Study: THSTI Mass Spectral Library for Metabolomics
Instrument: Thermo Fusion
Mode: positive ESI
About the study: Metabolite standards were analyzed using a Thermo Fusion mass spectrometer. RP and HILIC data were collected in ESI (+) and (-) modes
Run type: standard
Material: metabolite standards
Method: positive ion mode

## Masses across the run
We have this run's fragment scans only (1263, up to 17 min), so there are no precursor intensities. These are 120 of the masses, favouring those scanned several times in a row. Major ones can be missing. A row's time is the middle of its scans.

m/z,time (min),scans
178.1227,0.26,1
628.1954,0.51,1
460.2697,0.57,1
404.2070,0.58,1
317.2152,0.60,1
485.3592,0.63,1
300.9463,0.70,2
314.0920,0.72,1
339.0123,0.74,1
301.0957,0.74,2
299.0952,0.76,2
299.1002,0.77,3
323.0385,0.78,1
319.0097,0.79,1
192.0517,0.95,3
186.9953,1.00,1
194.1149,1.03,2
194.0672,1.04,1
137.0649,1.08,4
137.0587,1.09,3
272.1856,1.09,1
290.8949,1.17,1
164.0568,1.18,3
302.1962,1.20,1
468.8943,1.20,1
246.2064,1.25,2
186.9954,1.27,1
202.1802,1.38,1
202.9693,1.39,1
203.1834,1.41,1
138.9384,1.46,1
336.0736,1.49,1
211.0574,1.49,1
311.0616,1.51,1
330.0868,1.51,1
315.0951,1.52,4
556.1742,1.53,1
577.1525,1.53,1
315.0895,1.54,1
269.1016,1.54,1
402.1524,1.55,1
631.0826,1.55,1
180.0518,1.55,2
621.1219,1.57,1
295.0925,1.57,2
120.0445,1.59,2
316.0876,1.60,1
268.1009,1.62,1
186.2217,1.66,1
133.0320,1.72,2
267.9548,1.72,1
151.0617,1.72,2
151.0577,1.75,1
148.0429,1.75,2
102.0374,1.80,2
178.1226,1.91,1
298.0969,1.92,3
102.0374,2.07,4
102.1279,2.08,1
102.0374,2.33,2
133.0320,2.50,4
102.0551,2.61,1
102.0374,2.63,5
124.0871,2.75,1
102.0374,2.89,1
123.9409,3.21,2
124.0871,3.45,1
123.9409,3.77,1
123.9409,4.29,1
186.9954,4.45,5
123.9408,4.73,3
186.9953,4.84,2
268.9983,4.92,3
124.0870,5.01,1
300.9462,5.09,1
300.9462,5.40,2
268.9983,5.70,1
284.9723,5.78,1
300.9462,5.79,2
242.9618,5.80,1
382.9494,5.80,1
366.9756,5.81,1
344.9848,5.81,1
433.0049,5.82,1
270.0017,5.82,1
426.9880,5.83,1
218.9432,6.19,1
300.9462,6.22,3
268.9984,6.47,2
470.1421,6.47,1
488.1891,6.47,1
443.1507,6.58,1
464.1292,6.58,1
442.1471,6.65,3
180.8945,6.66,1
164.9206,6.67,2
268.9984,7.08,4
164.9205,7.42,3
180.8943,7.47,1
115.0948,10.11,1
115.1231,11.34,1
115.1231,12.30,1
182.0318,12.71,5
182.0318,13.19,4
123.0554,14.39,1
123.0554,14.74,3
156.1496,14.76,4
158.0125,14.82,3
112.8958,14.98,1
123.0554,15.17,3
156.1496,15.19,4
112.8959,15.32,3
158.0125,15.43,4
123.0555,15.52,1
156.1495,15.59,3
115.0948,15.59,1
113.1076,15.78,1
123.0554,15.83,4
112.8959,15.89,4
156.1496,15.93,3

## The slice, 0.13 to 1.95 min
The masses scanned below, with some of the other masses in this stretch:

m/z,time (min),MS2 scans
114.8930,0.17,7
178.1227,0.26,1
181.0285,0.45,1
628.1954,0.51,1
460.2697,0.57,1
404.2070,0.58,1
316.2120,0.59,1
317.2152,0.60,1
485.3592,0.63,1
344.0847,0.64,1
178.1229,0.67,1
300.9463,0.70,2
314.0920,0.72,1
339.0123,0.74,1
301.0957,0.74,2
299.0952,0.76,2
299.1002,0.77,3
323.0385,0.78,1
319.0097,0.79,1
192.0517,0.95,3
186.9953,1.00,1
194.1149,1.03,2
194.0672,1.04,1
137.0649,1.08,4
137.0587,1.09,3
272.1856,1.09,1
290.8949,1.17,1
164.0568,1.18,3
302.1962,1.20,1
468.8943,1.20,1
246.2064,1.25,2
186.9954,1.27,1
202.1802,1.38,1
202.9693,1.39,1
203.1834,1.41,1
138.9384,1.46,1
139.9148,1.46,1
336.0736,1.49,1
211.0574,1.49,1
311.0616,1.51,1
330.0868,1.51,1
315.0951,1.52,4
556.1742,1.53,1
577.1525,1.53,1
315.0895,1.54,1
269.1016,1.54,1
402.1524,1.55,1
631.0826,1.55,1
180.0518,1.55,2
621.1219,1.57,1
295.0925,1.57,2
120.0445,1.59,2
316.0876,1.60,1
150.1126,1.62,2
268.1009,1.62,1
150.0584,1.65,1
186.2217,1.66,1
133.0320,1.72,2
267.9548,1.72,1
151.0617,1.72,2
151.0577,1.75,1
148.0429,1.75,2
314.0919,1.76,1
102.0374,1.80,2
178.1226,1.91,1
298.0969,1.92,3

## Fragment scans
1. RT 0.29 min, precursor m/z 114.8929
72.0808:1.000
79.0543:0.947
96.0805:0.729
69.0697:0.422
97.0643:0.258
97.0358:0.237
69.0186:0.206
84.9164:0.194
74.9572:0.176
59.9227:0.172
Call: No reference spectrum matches. Formula: undetermined.

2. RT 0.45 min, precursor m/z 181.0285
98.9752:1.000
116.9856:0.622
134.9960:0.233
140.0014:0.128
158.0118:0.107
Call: Likely calcium adduct ion: CaC6H9N2O2+.

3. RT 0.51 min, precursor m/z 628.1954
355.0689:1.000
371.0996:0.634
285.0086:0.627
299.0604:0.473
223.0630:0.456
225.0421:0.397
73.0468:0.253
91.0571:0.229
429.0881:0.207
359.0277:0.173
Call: Likely siloxane background ion.

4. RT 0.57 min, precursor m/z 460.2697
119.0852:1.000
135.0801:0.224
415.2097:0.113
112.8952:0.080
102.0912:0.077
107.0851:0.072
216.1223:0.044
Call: Tentative composition C26H38NO6+. This scan alone may not settle the call.
Peaks: 415.2097 C24H31O6+ (C2H7N lost) | 216.1223 C10H18NO4+ | 135.0801 C9H11O+ | 119.0852 C9H11+ | 107.0851 C8H11+ | 102.0912 C5H12NO+

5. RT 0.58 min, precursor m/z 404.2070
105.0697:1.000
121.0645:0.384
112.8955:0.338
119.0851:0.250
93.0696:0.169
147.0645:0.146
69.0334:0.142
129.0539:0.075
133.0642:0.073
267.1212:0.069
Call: Likely formula C22H26O6 ([M+NH4]+, ion C22H30NO6+).
Peaks: 147.0645 C6H11O4+ | 133.0642 C9H9O+ | 129.0539 C6H9O3+ | 121.0645 C8H9O+ | 119.0851 C9H11+ | 105.0697 C8H9+ | 93.0696 C7H9+ | 69.0334 C4H5O+
Structure candidates for C22H26O6 [M+NH4]+, most likely first: Cc1ccc(C2OC3COC(c4ccc(C)cc4)OC3C(C(O)CO)O2)cc1: 47% | Cc1ccc(C2OCC(C(O)C(O)C3COC(c4ccc(C)cc4)O3)O2)cc1: 9% | Cc1ccccc1C1OC2COC(c3ccccc3C)OC2C(C(O)CO)O1: 4% | Cc1ccc(C2OCC(C3OC(c4ccc(C)cc4)OC3C(O)CO)O2)cc1: 3% | something else: 37%

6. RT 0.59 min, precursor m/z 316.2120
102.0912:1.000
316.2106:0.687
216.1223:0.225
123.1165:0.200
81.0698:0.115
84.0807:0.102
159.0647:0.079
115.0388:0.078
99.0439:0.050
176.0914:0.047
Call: [M+H]+ of C16H29NO5; best candidate, uncertain: COC(=O)CCC(=O)OCCN1C(C)(C)CC(O)CC1(C)C.
Peaks: 316.2106 C16H30NO5+ (precursor) | 216.1223 C10H18NO4+ | 176.0914 C7H14NO4+ | 159.0647 C7H11O4+ | 123.1165 C9H15+ | 115.0388 C5H7O3+ | 102.0912 C5H12NO+ | 99.0439 C5H7O2+ | 84.0807 C5H10N+ | 81.0698 C6H9+
Structure candidates for C16H29NO5 [M+H]+, most likely first: COC(=O)CCC(=O)OCCN1C(C)(C)CC(O)CC1(C)C: 61% | C=C(CC(=O)OC)OOCCN1C(C)(C)CC(O)CC1(C)C: 7% | COC(=O)CCC(=O)OCCN1C(C)(C)CCC(O)C1(C)C: 5% | something else: 27%

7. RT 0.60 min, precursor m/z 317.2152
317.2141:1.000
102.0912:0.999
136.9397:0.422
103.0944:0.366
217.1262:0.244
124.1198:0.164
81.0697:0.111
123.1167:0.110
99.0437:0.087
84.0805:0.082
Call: [M+H]+ of C16H29NO5; best candidate, uncertain: COC(=O)CCC(=O)OCCN1C(C)(C)CC(O)CC1(C)C. What was isolated is the M+1 isotope of that ion.

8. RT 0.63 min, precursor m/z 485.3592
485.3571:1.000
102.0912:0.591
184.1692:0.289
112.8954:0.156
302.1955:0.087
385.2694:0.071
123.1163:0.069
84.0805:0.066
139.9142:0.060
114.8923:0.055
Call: [M+H]+ of C26H48N2O6; best candidate, uncertain: CC1(C)CC(OC(=O)CCC(=O)OC2CC(C)(C)N(CCO)C(C)(C)C2)CC(C)(C)N1CCO.
Peaks: 485.3571 C26H49N2O6+ (precursor) | 385.2694 C20H37N2O5+ | 302.1955 C15H28NO5+ | 184.1692 C11H22NO+ | 123.1163 C9H15+ | 102.0912 C5H12NO+ | 84.0805 C5H10N+
Structure candidates for C26H48N2O6 [M+H]+, most likely first: CC1(C)CC(OC(=O)CCC(=O)OC2CC(C)(C)N(CCO)C(C)(C)C2)CC(C)(C)N1CCO: 67% | CCON1C(C)(C)CC(OC(=O)CCC(=O)OC2CC(C)(C)N(OCC)C(C)(C)C2)CC1(C)C: 4% | something else: 29%

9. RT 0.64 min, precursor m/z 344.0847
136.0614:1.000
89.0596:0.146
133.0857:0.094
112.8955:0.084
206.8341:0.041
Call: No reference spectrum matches. Ranked ion formulas (unconfirmed): C12H18N5O3S2+, score 0.13. Small ions: 136.0614 C5H6N5+, 133.0857 C6H13O3+, 89.0596 C4H9O2+. Possible markers: 136.0614 (protonated adenine).

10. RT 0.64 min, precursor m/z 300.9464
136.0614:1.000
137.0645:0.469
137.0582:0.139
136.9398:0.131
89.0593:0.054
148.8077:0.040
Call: Likely salt cluster ion: C6H9O6Na2K2+. This scan alone may not settle the call.

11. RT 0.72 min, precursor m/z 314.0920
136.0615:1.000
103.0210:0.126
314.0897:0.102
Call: Likely formula C11H15N5O4S ([M+H]+, ion C11H16N5O4S+).
Peaks: 314.0897 C11H16N5O4S+ (precursor) | 136.0615 C5H6N5+ | 103.0210 C4H7OS+

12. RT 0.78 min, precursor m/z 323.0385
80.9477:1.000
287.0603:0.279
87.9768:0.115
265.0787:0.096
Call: Likely inorganic or metal-containing ion.

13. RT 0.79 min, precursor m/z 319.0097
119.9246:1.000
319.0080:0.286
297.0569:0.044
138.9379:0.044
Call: Likely inorganic or metal-containing ion.

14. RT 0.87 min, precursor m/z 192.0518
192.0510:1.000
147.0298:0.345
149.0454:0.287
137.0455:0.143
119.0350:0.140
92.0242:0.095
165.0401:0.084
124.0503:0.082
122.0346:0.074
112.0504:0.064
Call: Likely formula C7H5N5O2 ([M+H]+, ion C7H6N5O2+). Class: Pteridines and derivatives.
Peaks: 192.0510 C7H6N5O2+ (precursor) | 165.0401 C6H5N4O2+ (HCN lost) | 149.0454 C6H5N4O+ (HNCO lost) | 137.0455 C5H5N4O+ (C2HNO lost) | 124.0503 C5H6N3O+ (C2N2O lost) | 122.0346 C5H4N3O+ (C2H2N2O lost) | 119.0350 C5H3N4+ (C2H3NO2 lost) | 92.0242 C4H2N3+
Structure candidates for C7H5N5O2 [M+H]+, most likely first: 2-amino-4-oxo-1H-pteridine-6-carbaldehyde, Nc1nc(=O)c2nc(C=O)cnc2[nH]1: 20% | 7-amino-8H-pyrazino[2,3-e][1,3]diazepine-5,9-dione, Nc1nc(=O)c2nccnc2c(=O)[nH]1: 9% | something else: 71%

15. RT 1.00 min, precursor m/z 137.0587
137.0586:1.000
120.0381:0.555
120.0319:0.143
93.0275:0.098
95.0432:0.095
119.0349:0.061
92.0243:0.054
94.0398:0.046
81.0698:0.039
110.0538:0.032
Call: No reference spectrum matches. Formula: undetermined. Precursor loses NH3 to 120.0319. Small ions: 94.0398 C4H4N3+, 92.0243 C4H2N3+, 81.0698 C6H9+.

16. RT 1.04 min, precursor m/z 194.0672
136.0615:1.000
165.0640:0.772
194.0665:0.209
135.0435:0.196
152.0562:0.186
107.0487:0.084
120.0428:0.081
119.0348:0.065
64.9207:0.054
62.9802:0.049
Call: Likely formula C7H7N5O2 ([M+H]+, ion C7H8N5O2+).
Peaks: 194.0665 C7H8N5O2+ (precursor) | 165.0640 C6H7N5O+• | 152.0562 C5H6N5O+ (C2H2O lost) | 136.0615 C5H6N5+ (C2H2O2 lost) | 119.0348 C5H3N4+ (C2H5NO2 lost)
Structure candidates for C7H7N5O2 [M+H]+, most likely first: 6-aminopurine-9-carboxylic acid methyl ester, COC(=O)n1cnc2c(N)ncnc21: 20% | 1-(2-amino-7H-purin-6-yl)-2-hydroxyethanone, Nc1nc(C(=O)CO)c2[nH]cnc2n1: 5% | something else: 75%

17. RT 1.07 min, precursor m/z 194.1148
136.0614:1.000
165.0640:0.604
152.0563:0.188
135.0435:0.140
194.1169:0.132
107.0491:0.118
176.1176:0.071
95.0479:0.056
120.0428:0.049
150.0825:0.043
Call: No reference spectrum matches. Formula: undetermined. Small ions: 136.0614 C5H6N5+. Possible markers: 136.0614 (protonated adenine).

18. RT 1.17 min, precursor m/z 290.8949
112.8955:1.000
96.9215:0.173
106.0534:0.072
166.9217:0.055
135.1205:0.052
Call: Likely inorganic or metal-containing ion.

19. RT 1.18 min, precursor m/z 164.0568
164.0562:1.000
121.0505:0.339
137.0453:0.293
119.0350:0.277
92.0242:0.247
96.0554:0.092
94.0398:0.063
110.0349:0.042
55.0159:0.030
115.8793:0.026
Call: Level 2: Pterin | C6H5N5O | [M+H]+ | N=c1nc(O)c2nccnc2[nH]1.
Peaks: 164.0562 C6H6N5O+ (precursor) | 137.0453 C5H5N4O+ (HCN lost) | 121.0505 C5H5N4+ (HNCO lost) | 119.0350 C5H3N4+ (CH3NO lost) | 110.0349 C4H4N3O+ (C2H2N2 lost) | 96.0554 C4H6N3+ (C2N2O lost) | 94.0398 C4H4N3+ (C2H2N2O lost) | 92.0242 C4H2N3+ (C2H4N2O lost)

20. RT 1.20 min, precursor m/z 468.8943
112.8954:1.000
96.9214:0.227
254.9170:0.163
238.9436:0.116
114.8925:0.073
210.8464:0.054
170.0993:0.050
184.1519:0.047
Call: Likely inorganic or metal-containing ion.

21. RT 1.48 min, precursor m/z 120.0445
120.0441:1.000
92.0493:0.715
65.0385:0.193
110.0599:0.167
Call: Likely formula C7H5NO ([M+H]+, ion C7H6NO+).
Peaks: 120.0441 C7H6NO+ (precursor) | 92.0493 C6H6N+ (CO lost) | 65.0385 C5H5+ (C2HNO lost)
Structure candidates for C7H5NO [M+H]+, most likely first: Anthranil, c1ccc2nocc2c1: 14% | 2-Hydroxybenzonitrile, N#Cc1ccccc1O: 5% | 4-Hydroxybenzonitrile, N#Cc1ccc(O)cc1: 4% | 1H-cyclopenta[c]pyrrol-4-one, O=C1C=CC2=C1C=NC2: 4% | Benzisoxazole, c1ccc2oncc2c1: 3% | something else: 70%

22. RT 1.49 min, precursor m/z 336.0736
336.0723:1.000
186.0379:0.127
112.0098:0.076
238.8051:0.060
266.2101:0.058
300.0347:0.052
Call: [M+Na]+ of C11H15N5O4S; best candidate, uncertain: 5'-Deoxy-5'-(methylsulfinyl)adenosine, C[S+]([O-])CC1OC(n2cnc3c(N)ncnc32)C(O)C1O. Another ion of the same compound would help confirm this.
Peaks: 336.0723 C11H15N5NaO4S+ (precursor) | 186.0379 C6H5N5NaO+ | 112.0098 C4H4N2S+•

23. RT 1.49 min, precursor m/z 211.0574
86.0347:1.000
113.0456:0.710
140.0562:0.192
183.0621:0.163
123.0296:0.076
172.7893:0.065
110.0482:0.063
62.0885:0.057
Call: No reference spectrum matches. Formula: undetermined. Precursor loses CO to 183.0621.

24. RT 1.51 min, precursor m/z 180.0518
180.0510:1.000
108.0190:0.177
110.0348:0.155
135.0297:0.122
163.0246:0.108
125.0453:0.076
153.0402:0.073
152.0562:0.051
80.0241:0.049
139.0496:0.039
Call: Likely formula C6H5N5O2 ([M+H]+, ion C6H6N5O2+).
Peaks: 180.0510 C6H6N5O2+ (precursor) | 153.0402 C5H5N4O2+ (HCN lost) | 152.0562 C5H6N5O+ (CO lost) | 135.0297 C5H3N4O+ (CH3NO lost) | 125.0453 C4H5N4O+ (C2HNO lost) | 110.0348 C4H4N3O+ (C2H2N2O lost) | 108.0190 C4H2N3O+ (C2H4N2O lost) | 80.0241 C3H2N3+
Structure candidates for C6H5N5O2 [M+H]+, most likely first: Xanthopterin, Nc1nc(O)c2[nH]c(=O)cnc2n1: 24% | Isoxanthopterin, N=c1nc(O)c2ncc(O)nc2[nH]1: 10% | 2,3-diaminopyrrolo[3,4-b]pyrazine-5,7-dione, Nc1nc2c(nc1N)C(=O)NC2=O: 3% | something else: 63%

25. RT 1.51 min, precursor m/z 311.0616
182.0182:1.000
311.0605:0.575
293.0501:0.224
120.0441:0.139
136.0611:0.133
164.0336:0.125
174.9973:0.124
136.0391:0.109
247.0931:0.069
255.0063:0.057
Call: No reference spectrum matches. Ranked ion formulas (unconfirmed): C14H16ClN2O2S+, score 0.83; C13H16N2O3PS+, score 0.16. If right, neutral C14H15ClN2O2S, [M+H]+. Under C14H16ClN2O2S+: fragments: 293.0501 C14H14ClN2OS+, 174.9973 C7H8ClOS+, 136.0391 C7H6NO2+, 120.0441 C7H6NO+. Precursor loses H2O to 293.0501.

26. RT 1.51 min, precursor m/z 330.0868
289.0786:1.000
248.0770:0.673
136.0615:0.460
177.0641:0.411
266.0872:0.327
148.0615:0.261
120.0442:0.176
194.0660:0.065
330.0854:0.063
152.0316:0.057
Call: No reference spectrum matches. Formula: undetermined. Small ions: 148.0615 C6H6N5+, 136.0615 C5H6N5+. Possible markers: 136.0615 (protonated adenine).

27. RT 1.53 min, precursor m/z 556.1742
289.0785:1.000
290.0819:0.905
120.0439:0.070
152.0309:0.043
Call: Tentative composition C27H30N3O8S+.
Peaks: 290.0819 C12H18O6S+• | 289.0785 C18H13N2S+ | 120.0439 C7H6NO+
Structure candidates for C27H29N3O8S [M+H]+, most likely first: COCCCN1C(=O)C(=O)C(=C(O)c2ccc(S(=O)(=O)N3CCOCC3)cc2)C12C(=O)N(C)c1ccccc12: 18% | something else: 82%

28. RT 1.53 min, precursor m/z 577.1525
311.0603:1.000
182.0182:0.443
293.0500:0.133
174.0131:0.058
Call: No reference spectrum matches. Formula: undetermined.

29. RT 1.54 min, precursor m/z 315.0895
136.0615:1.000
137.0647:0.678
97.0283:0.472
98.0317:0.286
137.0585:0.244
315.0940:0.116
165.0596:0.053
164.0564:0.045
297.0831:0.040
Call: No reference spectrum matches. Formula: undetermined. Small ions: 97.0283 C5H5O2+.

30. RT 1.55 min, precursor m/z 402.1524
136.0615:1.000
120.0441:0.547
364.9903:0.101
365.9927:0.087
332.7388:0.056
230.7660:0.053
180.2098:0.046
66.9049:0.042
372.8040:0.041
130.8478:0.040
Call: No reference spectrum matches. Ranked ion formulas (unconfirmed): C17H20N7O5+, score 0.15. Small ions: 136.0615 C5H6N5+. Possible markers: 136.0615 (protonated adenine).

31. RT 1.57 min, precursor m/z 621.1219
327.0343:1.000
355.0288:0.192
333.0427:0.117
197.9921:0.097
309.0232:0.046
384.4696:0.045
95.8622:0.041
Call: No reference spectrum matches. Ranked ion formulas (unconfirmed): C29H26NaO14+, score 0.69. If right, neutral C29H26O14, [M+Na]+. Under C29H26NaO14+: assigned product ions: 355.0288 C14H11O11+, 333.0427 C10H14NaO11+, 327.0343 C13H11O10+, 309.0232 C13H9O9+.

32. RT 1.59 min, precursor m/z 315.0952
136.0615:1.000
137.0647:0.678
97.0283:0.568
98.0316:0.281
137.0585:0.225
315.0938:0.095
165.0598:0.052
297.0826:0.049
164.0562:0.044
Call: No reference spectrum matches. Formula: undetermined. Small ions: 136.0615 C5H6N5+, 97.0283 C5H5O2+. Possible markers: 136.0615 (protonated adenine).

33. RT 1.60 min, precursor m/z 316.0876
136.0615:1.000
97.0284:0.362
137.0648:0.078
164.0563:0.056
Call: [M+H]+ of C11H14FN5O3S; best candidate, uncertain: Nc1ncnc2c1ncn2C1OC(CSCF)C(O)C1O.
Peaks: 164.0563 C6H6N5O+ | 136.0615 C5H6N5+ | 97.0284 C5H5O2+
Structure candidates for C11H14FN5O3S [M+H]+, most likely first: Nc1ncnc2c1ncn2C1OC(CSCF)C(O)C1O: 66% | something else: 34%

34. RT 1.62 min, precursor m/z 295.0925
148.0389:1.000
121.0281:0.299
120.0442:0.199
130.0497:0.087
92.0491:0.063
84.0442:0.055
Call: Likely formula C13H14N2O6 ([M+H]+, ion C13H15N2O6+).
Peaks: 148.0389 C8H6NO2+ | 130.0497 C5H8NO3+ | 121.0281 C7H5O2+ | 120.0442 C7H6NO+ | 92.0491 C6H6N+ | 84.0442 C4H6NO+
Structure candidates for C13H14N2O6 [M+H]+, most likely first: 2-[(4-formamidobenzoyl)amino]pentanedioic acid, O=CNc1ccc(C(=O)NC(CCC(=O)O)C(=O)O)cc1 (in silico): 17% | something else: 83%

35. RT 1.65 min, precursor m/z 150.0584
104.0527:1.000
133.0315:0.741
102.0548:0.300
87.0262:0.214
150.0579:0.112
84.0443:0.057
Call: Neutral formula C5H11NO2S ([M+H]+); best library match Methionine, SMILES CSCCC(N)C(=O)O.
Peaks: 150.0579 C5H12NO2S+ (precursor) | 133.0315 C5H9O2S+ (NH3 lost) | 104.0527 C4H10NS+ (CH2O2 lost) | 102.0548 C4H8NO2+ (CH4S lost) | 87.0262 C4H7S+ (CH5NO2 lost) | 84.0443 C4H6NO+

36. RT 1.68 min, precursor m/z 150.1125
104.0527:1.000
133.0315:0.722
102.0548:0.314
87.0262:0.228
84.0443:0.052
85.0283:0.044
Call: Likely formula C6H15NO3 ([M+H]+, ion C6H16NO3+). Much of the strong signal is not assigned to this ion.

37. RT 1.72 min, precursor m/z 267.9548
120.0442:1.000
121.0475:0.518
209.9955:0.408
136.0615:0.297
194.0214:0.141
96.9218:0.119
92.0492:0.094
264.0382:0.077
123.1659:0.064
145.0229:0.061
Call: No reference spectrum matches. Formula: undetermined.

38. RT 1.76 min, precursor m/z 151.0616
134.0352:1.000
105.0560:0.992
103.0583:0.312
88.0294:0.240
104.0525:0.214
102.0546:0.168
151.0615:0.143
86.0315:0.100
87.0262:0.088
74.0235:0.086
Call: Ion formula C5H12NO2S+; adduct and structure open. What was isolated is the M+1 isotope of that ion.

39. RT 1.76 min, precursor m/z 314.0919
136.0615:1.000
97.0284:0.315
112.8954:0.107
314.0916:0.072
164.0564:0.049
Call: Likely 5'-Deoxy-5'-(methylsulfinyl)adenosine, C[S+]([O-])CC1OC(n2cnc3c(N)ncnc32)C(O)C1O (C11H15N5O4S, [M+H]+).
Peaks: 314.0916 C11H16N5O4S+ (precursor) | 164.0564 C6H6N5O+ | 136.0615 C5H6N5+ protonated adenine | 97.0284 C5H5O2+
Structure candidates for C11H15N5O4S [M+H]+, most likely first: 5'-Deoxy-5'-(methylsulfinyl)adenosine, C[S+]([O-])CC1OC(n2cnc3c(N)ncnc32)C(O)C1O: 71% | something else: 29%

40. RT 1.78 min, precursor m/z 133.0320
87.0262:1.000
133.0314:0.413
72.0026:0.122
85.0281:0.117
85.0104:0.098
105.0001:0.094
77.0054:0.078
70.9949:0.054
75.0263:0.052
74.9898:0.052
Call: Likely formula C5H8O2S ([M+H]+, ion C5H9O2S+).
Peaks: 133.0314 C5H9O2S+ (precursor) | 105.0001 C3H5O2S+ (C2H4 lost) | 87.0262 C4H7S+ (CH2O2 lost) | 85.0281 C4H5O2+ (CH4S lost) | 85.0104 C4H5S+ (CH4O2 lost) | 77.0054 C2H5OS+ (C3H4O lost) | 75.0263 C3H7S+ (C2H2O2 lost) | 74.9898 C2H3OS+ (C3H6O lost) | 70.9949 C3H3S+ (C2H6O2 lost)
Structure candidates for C5H8O2S [M+H]+, most likely first: 3-methylsulfanyloxolan-2-one, CSC1CCOC1=O: 31% | something else: 69%

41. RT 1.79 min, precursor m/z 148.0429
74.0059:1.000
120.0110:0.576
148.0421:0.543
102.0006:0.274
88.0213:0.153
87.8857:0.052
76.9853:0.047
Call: Ion formula C5H10NO2S+; adduct and structure open. Class: Carboxylic acids and derivatives.
Peaks: 148.0421 C5H10NO2S+ (precursor) | 120.0110 C3H6NO2S+ (C2H4 lost) | 102.0006 C3H4NOS+ (C2H6O lost) | 88.0213 C3H6NS+ (C2H4O2 lost) | 74.0059 C2H4NS+ (C3H6O2 lost)
Structure candidates for C5H9NO2S [M+H]+, most likely first: ethyl 2-(methylamino)-2-sulfanylideneacetate, CCOC(=O)C(=S)NC: 14% | something else: 86%

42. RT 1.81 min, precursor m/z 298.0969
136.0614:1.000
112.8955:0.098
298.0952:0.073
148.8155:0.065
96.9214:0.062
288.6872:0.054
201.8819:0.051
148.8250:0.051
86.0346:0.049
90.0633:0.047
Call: Likely formula C11H15N5O3S ([M+H]+, ion C11H16N5O3S+).
Peaks: 298.0952 C11H16N5O3S+ (precursor) | 136.0614 C5H6N5+
Structure candidates for C11H15N5O3S [M+H]+, most likely first: 5'-methylthioadenosine, CSCC1OC(n2cnc3c(N)ncnc32)C(O)C1O: 35% | something else: 65%

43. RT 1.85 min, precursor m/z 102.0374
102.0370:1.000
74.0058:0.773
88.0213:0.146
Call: Likely formula C4H7NS ([M+H]+, ion C4H8NS+).
Peaks: 102.0370 C4H8NS+ (precursor) | 88.0213 C3H6NS+ (CH2 lost) | 74.0058 C2H4NS+ (C2H4 lost)

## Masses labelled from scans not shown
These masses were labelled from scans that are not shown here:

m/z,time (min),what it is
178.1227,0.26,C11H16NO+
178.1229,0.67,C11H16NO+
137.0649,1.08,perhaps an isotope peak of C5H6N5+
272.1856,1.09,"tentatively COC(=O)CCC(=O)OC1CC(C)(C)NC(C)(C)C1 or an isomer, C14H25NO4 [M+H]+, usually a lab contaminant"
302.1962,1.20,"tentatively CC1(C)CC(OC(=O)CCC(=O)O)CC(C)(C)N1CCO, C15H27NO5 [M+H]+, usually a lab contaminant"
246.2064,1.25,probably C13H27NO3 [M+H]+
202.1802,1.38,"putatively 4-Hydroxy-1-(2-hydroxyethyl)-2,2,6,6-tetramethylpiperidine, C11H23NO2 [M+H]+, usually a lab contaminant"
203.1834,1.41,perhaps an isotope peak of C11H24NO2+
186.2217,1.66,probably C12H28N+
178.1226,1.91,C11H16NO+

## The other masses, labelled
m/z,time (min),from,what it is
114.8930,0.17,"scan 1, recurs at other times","unknown (perhaps background, or a peak's tail)"
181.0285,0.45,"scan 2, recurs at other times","probably a calcium adduct ion (perhaps background, or a peak's tail)"
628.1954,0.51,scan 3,probably a siloxane background ion
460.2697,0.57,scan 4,tentatively C26H38NO6+
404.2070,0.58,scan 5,probably C22H26O6 [M+NH4]+
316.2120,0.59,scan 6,"tentatively COC(=O)CCC(=O)OCCN1C(C)(C)CC(O)CC1(C)C, C16H29NO5 [M+H]+, usually a lab contaminant"
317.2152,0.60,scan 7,perhaps an isotope peak of C16H30NO5+
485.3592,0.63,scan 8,"tentatively CC1(C)CC(OC(=O)CCC(=O)OC2CC(C)(C)N(CCO)C(C)(C)C2)CC(C)(C)N1CCO, C26H48N2O6 [M+H]+, usually a lab contaminant"
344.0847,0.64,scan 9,unknown
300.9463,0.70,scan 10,probably a salt cluster ion
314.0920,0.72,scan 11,probably C11H15N5O4S [M+H]+
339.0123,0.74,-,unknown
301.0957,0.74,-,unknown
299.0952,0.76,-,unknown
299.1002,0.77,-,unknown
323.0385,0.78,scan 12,probably an inorganic or metal-containing ion
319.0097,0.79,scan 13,probably an inorganic or metal-containing ion
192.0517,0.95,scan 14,probably C7H5N5O2 [M+H]+
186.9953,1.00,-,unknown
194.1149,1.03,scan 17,unknown
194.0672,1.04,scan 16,probably C7H7N5O2 [M+H]+
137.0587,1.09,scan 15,unknown
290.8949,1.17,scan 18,probably an inorganic or metal-containing ion
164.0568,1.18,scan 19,"putatively Pterin, C6H5N5O [M+H]+"
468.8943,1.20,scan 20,probably an inorganic or metal-containing ion
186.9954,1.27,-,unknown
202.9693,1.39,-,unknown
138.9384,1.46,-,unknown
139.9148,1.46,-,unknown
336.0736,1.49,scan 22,"tentatively 5'-Deoxy-5'-(methylsulfinyl)adenosine, C11H15N5O4S [M+Na]+"
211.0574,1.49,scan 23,unknown
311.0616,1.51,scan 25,unknown
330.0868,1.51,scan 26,unknown
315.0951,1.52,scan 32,unknown
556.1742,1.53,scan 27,tentatively C27H30N3O8S+
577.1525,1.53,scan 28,unknown
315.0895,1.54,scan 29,unknown
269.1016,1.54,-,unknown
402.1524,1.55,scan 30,unknown
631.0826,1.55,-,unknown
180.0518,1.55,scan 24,probably C6H5N5O2 [M+H]+
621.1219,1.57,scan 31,unknown
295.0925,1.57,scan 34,probably C13H14N2O6 [M+H]+
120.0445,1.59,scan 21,probably C7H5NO [M+H]+
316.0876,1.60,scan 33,"tentatively Nc1ncnc2c1ncn2C1OC(CSCF)C(O)C1O, C11H14FN5O3S [M+H]+"
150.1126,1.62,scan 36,probably C6H15NO3 [M+H]+ (the spectrum may be mixed)
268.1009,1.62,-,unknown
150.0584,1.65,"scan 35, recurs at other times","putatively Methionine, C5H11NO2S [M+H]+ (perhaps background, or a peak's tail)"
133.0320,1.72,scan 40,probably C5H8O2S [M+H]+
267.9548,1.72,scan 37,unknown
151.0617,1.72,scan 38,perhaps an isotope peak of C5H12NO2S+
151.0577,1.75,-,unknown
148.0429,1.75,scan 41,C5H10NO2S+
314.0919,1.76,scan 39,"likely 5'-Deoxy-5'-(methylsulfinyl)adenosine, C11H15N5O4S [M+H]+"
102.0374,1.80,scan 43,probably C4H7NS [M+H]+
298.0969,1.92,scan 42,probably C11H15N5O3S [M+H]+